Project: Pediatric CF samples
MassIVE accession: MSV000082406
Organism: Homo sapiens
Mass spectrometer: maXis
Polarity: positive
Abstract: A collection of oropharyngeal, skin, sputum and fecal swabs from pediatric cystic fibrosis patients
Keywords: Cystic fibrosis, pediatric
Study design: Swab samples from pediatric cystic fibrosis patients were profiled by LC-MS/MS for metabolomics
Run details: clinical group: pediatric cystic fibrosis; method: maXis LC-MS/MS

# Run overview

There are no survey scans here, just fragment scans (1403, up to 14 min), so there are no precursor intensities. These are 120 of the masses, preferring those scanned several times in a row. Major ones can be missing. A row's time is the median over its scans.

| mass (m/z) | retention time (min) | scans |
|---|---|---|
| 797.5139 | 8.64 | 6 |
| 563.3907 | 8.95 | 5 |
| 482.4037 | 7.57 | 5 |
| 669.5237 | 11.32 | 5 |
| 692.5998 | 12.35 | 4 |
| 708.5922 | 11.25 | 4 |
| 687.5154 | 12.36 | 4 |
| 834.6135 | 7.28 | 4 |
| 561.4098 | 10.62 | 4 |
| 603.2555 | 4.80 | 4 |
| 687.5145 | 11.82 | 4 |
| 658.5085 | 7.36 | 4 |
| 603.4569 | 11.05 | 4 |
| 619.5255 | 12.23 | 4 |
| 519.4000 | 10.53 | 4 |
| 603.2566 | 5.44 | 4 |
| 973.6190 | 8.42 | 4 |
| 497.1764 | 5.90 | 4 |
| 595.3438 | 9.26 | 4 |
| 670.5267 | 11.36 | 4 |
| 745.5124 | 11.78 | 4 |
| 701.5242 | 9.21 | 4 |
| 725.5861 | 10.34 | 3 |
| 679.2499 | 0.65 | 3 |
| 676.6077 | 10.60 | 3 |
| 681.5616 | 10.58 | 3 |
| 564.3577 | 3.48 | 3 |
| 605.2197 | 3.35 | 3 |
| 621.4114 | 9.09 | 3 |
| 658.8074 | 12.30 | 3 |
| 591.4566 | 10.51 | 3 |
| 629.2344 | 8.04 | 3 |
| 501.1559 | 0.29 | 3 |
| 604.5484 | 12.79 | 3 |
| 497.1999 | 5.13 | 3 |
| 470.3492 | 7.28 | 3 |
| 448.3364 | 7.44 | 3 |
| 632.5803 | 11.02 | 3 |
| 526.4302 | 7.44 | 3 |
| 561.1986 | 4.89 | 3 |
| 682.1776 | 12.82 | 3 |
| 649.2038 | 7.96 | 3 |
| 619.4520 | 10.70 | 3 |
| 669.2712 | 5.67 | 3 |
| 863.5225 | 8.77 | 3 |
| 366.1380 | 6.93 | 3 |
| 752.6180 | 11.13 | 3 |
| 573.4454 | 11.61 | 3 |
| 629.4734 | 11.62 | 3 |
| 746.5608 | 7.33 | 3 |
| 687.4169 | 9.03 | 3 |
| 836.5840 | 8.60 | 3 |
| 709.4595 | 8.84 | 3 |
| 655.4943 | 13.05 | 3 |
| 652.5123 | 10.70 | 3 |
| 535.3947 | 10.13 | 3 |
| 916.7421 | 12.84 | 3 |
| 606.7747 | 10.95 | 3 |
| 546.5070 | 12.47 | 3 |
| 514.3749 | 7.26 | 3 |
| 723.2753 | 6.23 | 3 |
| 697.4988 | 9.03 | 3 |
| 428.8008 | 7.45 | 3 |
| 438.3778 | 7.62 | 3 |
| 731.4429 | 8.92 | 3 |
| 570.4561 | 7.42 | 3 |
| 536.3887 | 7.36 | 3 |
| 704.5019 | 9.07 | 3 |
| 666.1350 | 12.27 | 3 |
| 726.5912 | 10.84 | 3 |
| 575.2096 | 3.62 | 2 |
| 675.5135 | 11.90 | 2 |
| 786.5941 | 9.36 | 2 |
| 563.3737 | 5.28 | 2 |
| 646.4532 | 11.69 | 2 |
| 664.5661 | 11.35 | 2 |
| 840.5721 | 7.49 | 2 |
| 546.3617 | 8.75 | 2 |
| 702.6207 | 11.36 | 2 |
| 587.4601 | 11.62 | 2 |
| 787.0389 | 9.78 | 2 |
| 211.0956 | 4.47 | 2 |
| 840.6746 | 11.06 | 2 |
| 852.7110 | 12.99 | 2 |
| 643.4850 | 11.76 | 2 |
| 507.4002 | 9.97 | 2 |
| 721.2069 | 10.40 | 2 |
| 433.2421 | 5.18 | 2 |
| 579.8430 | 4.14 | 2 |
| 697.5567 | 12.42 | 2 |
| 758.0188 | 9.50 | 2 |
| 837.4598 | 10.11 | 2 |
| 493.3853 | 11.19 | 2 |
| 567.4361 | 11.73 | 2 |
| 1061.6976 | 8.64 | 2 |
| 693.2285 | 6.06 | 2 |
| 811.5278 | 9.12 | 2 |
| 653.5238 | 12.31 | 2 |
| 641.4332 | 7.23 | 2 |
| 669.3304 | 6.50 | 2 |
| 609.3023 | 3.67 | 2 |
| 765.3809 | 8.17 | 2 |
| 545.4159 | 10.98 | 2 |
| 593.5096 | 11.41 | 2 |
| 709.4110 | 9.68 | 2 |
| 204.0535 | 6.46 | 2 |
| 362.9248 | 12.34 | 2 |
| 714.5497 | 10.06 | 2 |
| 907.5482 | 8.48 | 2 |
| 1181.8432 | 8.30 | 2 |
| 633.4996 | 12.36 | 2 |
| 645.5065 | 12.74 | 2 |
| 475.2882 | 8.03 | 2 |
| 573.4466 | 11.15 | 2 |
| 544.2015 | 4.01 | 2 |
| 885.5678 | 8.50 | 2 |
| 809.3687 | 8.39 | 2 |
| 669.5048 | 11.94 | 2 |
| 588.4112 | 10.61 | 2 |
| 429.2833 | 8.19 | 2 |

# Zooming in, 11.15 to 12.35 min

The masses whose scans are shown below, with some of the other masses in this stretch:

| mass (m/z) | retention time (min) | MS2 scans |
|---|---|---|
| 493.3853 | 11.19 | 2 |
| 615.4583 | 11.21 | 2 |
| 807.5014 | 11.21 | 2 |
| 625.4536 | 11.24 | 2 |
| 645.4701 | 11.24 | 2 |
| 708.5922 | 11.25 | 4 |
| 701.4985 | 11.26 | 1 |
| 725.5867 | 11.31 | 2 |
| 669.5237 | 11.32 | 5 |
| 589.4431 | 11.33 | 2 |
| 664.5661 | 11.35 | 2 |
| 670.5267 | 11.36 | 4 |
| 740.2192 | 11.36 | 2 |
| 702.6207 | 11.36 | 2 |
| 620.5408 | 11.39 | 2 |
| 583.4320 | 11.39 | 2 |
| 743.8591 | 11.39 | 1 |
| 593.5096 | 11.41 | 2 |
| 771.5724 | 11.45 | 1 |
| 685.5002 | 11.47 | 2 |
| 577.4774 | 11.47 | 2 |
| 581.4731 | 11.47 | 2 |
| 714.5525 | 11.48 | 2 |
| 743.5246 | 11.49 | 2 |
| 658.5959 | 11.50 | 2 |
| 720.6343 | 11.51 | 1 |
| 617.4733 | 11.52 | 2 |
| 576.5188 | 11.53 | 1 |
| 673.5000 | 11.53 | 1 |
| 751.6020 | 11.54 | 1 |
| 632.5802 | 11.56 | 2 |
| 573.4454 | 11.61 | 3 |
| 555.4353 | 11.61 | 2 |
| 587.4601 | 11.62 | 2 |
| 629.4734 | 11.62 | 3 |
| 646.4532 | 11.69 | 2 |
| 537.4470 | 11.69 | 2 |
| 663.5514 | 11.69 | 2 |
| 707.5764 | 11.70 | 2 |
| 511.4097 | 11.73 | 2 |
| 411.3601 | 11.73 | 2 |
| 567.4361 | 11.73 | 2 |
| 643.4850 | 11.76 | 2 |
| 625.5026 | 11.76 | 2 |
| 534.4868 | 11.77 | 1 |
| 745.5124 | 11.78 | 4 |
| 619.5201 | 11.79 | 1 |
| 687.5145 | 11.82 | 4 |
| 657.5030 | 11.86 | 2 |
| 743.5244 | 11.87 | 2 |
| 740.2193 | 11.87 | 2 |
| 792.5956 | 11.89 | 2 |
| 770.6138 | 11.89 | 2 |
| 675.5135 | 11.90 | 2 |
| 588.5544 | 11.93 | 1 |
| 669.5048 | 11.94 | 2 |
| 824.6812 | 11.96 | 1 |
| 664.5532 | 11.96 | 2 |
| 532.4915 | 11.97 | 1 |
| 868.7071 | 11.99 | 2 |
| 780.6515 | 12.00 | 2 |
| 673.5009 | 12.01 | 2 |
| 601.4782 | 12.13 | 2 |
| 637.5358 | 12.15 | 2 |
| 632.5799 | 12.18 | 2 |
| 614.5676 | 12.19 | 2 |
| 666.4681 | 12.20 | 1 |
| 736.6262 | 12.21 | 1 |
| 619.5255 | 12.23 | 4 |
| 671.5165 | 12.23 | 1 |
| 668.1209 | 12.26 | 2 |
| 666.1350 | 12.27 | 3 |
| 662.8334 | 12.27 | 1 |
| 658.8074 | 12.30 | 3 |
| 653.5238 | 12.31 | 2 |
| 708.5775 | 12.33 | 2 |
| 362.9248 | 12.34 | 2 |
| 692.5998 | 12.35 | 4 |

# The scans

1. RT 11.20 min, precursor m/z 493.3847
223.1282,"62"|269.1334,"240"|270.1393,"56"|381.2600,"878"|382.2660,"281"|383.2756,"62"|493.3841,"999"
Ion C28H54NaO5+, likely [M+Na]+ of C28H54O5; structure open. (p = 0.83).
Chance of each structure for C28H54O5 [M+Na]+:
- 2-ethylhexyl 6-[6-(2-ethylhexoxy)-6-oxohexoxy]hexanoate, CCCCC(CC)COC(=O)CCCCCOCCCCCC(=O)OCC(CC)CCCC: 0.21
- CCCCC(CC)COC(=O)CC(OCC(CC)CCCC)C(=O)OCC(CC)CCCC (in silico): 0.03
- something else: 0.76
Peak assignments:
- 381.2600 = C20H38NaO5+
- 383.2756 = C20H40NaO5+
- 493.3841 = C28H54NaO5+ (precursor)

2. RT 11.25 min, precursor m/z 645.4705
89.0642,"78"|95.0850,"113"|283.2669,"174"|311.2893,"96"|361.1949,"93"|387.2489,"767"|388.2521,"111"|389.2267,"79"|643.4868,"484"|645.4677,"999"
Low-mass fragments fit 95.0850 C7H11+.

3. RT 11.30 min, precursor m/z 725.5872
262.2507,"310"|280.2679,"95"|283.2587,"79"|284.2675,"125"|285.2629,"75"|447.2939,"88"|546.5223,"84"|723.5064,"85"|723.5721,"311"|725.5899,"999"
Best ion formula, uncertain: C41H82NaO8+. Another ion of the same compound would help confirm this.

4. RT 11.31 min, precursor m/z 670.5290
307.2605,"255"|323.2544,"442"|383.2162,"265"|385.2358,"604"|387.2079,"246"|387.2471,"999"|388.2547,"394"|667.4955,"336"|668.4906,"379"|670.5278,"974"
Unknown.

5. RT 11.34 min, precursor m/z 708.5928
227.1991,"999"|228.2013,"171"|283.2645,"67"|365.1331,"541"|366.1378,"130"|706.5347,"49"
Formula candidates: C46H78NO4+, score 0.14.

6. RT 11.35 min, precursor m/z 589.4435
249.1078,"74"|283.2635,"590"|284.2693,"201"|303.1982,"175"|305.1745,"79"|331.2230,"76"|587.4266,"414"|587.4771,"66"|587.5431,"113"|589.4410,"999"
Best ion formula, uncertain: C36H61O6+. (p = 0.65).
Chance of each structure for C36H60O6 [M+H]+:
- CCCCCCCCCCC(CCCCCCCCCC)OC(=O)CC1CC(O)CC2(CCC3(C=CC(=O)C=C3)O2)O1: 0.13
- something else: 0.87
Peak assignments:
- 283.2635 = C18H35O2+
- 305.1745 = C18H25O4+
- 589.4410 = C36H61O6+ (precursor)

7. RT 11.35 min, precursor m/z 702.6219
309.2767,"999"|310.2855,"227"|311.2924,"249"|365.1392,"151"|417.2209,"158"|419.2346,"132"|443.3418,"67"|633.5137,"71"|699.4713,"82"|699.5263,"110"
Best ion formula, uncertain: C41H84NO7+. Another ion of the same compound would help confirm this. (p = 0.77).
Peak assignments:
- 309.2767 = C20H37O2+
- 311.2924 = C20H39O2+

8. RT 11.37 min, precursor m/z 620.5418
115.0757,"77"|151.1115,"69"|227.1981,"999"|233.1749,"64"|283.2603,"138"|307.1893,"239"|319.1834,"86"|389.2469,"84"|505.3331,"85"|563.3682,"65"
Best ion formula, uncertain: C35H74NO7+. A better scan would help confirm this. Some main peaks are unassigned, so the spectrum may be mixed.

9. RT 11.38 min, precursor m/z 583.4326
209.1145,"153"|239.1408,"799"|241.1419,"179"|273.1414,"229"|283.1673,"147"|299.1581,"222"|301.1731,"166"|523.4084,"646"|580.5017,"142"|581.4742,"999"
Not annotated.

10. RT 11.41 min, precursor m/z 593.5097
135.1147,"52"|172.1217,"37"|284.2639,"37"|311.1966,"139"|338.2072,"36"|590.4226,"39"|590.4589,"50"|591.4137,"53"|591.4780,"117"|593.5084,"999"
Best ion formula, uncertain: C35H70NaO5+. Another ion of the same compound would help confirm this.

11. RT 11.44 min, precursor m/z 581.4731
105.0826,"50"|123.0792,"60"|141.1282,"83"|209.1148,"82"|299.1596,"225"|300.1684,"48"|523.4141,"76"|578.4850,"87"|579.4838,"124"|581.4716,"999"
Ion formula C33H66NaO6+; adduct and structure open. Another ion of the same compound would help confirm this.

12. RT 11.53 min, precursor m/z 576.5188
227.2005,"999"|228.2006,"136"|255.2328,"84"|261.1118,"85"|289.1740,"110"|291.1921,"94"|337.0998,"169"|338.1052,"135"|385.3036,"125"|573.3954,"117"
[M+NH4]+ of C33H66O6; a weak lead is 2-[2-[2-(2-tridecoxyethoxy)ethoxy]ethoxy]ethyl dodecanoate, CCCCCCCCCCCCCOCCOCCOCCOCCOC(=O)CCCCCCCCCCC or something close to it. A better scan would help confirm this. (p = 0.50).
Peak assignments:
- 227.2005 = C14H27O2+

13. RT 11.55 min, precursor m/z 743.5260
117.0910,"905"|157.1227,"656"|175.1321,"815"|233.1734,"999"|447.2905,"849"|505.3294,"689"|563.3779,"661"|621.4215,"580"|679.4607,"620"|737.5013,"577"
Low-mass fragments fit 157.1227 C9H17O2+, 117.0910 C6H13O2+.

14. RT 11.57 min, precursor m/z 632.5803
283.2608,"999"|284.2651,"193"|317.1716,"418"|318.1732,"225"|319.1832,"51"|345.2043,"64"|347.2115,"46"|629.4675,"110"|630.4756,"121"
Ion C37H78NO6+, likely [M+NH4]+ of C37H74O6; structure open.

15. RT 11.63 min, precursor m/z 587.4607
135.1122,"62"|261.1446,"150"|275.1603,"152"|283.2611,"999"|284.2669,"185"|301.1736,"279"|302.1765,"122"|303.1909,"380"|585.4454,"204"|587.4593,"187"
Low-mass fragments fit 135.1122 C5H15N2O2+. Formula candidates: C32H63N2O7+, score 0.30.

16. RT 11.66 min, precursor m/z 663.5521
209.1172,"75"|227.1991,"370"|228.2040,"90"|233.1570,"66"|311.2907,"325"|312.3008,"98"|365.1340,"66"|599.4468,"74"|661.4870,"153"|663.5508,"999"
Best ion formula, uncertain: C41H75O6+.

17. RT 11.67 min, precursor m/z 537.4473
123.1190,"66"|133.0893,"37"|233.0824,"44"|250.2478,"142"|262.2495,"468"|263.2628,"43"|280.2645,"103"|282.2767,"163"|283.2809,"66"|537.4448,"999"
Best ion formula, uncertain: C31H62NaO5+. Another ion of the same compound would help confirm this.

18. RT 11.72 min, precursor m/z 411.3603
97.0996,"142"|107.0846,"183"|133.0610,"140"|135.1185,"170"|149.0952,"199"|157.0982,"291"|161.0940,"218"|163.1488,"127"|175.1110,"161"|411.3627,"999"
Best ion formula, uncertain: C29H47O+.

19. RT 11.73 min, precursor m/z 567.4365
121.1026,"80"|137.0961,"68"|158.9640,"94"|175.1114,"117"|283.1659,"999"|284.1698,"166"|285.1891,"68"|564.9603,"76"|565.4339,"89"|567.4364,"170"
Low-mass fragments fit 137.0961 C9H13O+.

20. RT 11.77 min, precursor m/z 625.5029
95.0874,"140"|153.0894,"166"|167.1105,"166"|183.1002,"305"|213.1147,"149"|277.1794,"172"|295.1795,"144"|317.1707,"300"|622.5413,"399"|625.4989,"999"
Best ion formula, uncertain: C35H70NaO7+. Another ion of the same compound would help confirm this.

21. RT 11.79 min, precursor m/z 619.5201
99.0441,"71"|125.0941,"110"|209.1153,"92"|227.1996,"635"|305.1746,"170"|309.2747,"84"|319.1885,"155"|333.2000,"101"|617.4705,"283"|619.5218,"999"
Low-mass fragments fit 99.0441 C5H7O2+.

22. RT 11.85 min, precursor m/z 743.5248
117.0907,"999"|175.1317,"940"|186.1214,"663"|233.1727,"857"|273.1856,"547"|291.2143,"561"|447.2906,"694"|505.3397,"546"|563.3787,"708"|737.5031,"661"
Low-mass fragments fit 117.0907 C6H13O2+.

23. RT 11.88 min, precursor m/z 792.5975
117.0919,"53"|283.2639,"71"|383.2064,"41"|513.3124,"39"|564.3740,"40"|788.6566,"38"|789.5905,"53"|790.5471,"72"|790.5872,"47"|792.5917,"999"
Best ion formula, uncertain: C44H83NNaO9+. Another ion of the same compound would help confirm this.

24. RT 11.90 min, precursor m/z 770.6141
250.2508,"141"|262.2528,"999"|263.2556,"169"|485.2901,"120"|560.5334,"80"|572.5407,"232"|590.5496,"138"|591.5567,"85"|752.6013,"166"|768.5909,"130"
Ion C44H84NO9+, likely [M+H]+ of C44H83NO9; structure open. (p = 0.74). Class: Sphingolipids.
Peak assignments:
- 262.2528 = C18H32N+
- 572.5407 = C38H70NO2+
- 590.5496 = C38H72NO3+
- 752.6013 = C44H82NO8+

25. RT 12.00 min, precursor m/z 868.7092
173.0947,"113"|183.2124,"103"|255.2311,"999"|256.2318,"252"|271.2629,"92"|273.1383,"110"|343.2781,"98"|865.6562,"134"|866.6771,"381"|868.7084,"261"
Unknown.

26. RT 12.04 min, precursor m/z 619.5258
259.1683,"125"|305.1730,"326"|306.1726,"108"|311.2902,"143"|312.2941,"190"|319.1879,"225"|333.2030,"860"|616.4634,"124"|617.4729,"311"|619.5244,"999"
Best ion formula, uncertain: C37H72NaO5+. Another ion of the same compound would help confirm this.

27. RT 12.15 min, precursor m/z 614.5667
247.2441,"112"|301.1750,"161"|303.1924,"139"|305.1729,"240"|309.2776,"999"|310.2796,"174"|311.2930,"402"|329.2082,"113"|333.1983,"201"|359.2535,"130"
Ion C37H76NO5+, likely [M+NH4]+ of C37H72O5; structure open. A better scan would help confirm this. (p = 0.72).
Peak assignments:
- 309.2776 = C20H37O2+
- 311.2930 = C20H39O2+

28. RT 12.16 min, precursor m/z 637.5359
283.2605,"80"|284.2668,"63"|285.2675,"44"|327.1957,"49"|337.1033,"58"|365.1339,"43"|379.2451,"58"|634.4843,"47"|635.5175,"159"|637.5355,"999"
Best ion formula, uncertain: C39H73O6+. A better scan would help confirm this.

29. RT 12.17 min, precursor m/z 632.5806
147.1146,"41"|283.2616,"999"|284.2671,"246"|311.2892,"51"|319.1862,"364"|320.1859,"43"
[M+NH4]+ of C37H74O6; a weak lead is CCCCCCCCCCCCCCCC(=O)OCCOCCOCCOCCOCCCCCCCCCCCCC or something close to it. (p = 0.51). Class: Fatty Acyls.
Chance of each structure for C37H74O6 [M+NH4]+:
- CCCCCCCCCCCCCCCC(=O)OCCOCCOCCOCCOCCCCCCCCCCCCC: 0.39
- something else: 0.61
Peak assignments:
- 283.2616 = C18H35O2+

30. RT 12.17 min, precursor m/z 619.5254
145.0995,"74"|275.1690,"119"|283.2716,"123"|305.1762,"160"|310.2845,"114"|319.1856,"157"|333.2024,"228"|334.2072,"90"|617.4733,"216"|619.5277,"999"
Best ion formula, uncertain: C39H71O5+. A better scan would help confirm this.

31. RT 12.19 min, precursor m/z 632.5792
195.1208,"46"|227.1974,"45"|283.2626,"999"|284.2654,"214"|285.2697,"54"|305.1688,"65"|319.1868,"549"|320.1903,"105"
[M+NH4]+ of C37H74O6; a weak lead is CCCCCCCCCCCCCCCC(=O)OCCOCCOCCOCCOCCCCCCCCCCCCC or something close to it. (p = 0.51). Class: Fatty Acyls.
Chance of each structure for C37H74O6 [M+NH4]+:
- CCCCCCCCCCCCCCCC(=O)OCCOCCOCCOCCOCCCCCCCCCCCCC: 0.39
- something else: 0.61
Peak assignments:
- 283.2626 = C18H35O2+

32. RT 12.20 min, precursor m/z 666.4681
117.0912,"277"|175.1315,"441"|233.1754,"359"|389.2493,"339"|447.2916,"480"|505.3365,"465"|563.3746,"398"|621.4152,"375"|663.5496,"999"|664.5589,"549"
Low-mass fragments fit 117.0912 C6H13O2+.

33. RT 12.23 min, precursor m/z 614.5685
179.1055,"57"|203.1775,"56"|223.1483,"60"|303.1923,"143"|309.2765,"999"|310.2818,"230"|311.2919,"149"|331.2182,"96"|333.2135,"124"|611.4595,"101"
Best ion formula, uncertain: C37H76NO5+.
Peak assignments:
- 179.1055 = C11H15O2+
- 309.2765 = C20H37O2+

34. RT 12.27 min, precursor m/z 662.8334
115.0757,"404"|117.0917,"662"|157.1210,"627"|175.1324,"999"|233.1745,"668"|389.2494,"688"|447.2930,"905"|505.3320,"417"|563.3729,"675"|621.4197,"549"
Low-mass fragments fit 115.0757 C6H11O2+.

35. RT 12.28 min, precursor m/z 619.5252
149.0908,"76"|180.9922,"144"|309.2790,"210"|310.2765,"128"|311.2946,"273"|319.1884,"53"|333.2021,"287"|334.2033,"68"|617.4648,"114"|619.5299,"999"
Best ion formula, uncertain: C39H71O5+. A better scan would help confirm this.

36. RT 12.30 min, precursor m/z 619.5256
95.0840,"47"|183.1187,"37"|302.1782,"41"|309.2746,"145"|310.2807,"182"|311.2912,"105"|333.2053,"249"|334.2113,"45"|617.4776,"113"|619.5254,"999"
Best ion formula, uncertain: C39H71O5+. A better scan would help confirm this.

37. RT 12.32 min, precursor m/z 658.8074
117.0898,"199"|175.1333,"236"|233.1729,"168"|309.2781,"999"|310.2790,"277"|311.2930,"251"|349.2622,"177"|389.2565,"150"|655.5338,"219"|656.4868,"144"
No annotation.

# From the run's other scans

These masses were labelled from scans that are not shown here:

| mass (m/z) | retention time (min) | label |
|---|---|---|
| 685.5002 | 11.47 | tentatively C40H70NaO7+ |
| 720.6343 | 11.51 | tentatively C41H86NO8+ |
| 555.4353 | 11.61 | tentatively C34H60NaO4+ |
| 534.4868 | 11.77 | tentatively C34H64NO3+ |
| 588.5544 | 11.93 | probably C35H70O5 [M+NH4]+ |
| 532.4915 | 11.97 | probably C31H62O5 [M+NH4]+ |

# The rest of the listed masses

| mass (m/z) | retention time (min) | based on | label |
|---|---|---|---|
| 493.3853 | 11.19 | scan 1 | probably C28H54O5 [M+Na]+ |
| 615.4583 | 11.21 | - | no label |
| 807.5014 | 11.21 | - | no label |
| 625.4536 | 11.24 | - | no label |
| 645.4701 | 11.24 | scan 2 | no label |
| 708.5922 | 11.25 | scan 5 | no label |
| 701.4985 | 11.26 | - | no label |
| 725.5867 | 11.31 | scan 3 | tentatively C41H82NaO8+ |
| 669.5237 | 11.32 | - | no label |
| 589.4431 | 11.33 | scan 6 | tentatively C36H61O6+ |
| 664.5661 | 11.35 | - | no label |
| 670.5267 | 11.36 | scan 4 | no label |
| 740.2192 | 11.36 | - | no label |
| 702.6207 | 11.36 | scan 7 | tentatively C41H84NO7+ |
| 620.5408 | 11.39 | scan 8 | tentatively C35H74NO7+ (the spectrum may be mixed) |
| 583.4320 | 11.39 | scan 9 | no label |
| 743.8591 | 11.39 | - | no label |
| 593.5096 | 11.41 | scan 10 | tentatively C35H70NaO5+ |
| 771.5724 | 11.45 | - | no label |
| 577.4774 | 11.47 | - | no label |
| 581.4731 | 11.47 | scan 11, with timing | probably [M+Na]+ of the molecule that gives 576.5188 (C33H66O6), usually a lab contaminant |
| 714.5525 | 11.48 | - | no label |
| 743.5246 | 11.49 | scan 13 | no label |
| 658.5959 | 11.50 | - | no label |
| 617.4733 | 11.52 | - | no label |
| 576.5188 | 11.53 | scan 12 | tentatively 2-[2-[2-(2-tridecoxyethoxy)ethoxy]ethoxy]ethyl dodecanoate or an isomer, C33H66O6 [M+NH4]+, usually a lab contaminant |
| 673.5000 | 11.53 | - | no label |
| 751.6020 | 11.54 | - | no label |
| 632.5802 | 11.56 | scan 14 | probably C37H74O6 [M+NH4]+ |
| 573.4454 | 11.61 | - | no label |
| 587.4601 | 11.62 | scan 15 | no label |
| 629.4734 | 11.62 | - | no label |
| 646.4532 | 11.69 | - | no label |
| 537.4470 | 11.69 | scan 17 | tentatively C31H62NaO5+ |
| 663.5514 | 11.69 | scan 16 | tentatively C41H75O6+ |
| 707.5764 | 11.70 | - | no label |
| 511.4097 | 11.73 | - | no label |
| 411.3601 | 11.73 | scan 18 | tentatively C29H47O+ |
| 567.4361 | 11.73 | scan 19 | no label |
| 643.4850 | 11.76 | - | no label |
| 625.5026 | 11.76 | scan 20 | tentatively C35H70NaO7+ |
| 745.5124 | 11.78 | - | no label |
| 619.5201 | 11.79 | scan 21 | no label |
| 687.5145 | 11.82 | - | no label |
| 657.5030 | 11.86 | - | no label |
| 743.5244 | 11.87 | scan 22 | no label |
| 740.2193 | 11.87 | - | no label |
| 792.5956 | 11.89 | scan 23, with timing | probably [M+Na]+ of the molecule that gives 770.6138 (C44H83NO9) |
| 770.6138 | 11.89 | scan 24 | probably C44H83NO9 [M+H]+ |
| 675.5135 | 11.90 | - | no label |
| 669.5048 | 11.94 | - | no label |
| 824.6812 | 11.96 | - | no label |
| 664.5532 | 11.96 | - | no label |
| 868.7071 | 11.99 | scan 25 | no label |
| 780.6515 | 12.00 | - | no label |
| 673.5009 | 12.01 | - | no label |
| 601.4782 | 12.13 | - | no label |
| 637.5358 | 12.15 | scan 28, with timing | tentatively C39H73O6+, though it may just be [M+Na]+ of the molecule that gives 632.5799 (C37H74O6), usually a lab contaminant |
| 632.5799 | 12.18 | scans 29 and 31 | tentatively CCCCCCCCCCCCCCCC(=O)OCCOCCOCCOCCOCCCCCCCCCCCCC or an isomer, C37H74O6 [M+NH4]+, usually a lab contaminant |
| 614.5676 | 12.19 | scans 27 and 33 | probably C37H72O5 [M+NH4]+ |
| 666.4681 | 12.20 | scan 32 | no label |
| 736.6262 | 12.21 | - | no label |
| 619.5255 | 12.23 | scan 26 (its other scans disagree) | tentatively C37H72NaO5+ |
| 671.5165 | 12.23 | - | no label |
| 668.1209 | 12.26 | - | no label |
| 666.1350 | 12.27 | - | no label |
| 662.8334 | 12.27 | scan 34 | no label |
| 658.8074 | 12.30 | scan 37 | no label |
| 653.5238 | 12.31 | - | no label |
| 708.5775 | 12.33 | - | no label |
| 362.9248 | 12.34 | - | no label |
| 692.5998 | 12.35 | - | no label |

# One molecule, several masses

- At 11.53 min, 2 masses probably come from one molecule, tentatively 2-[2-[2-(2-tridecoxyethoxy)ethoxy]ethoxy]ethyl dodecanoate or an isomer (C33H66O6), usually a lab contaminant: 576.5188 [M+NH4]+ and 581.4731 [M+Na]+.
- At 11.89 min, 2 masses probably come from one molecule, C44H83NO9: 770.6138 [M+H]+ and 792.5956 [M+Na]+.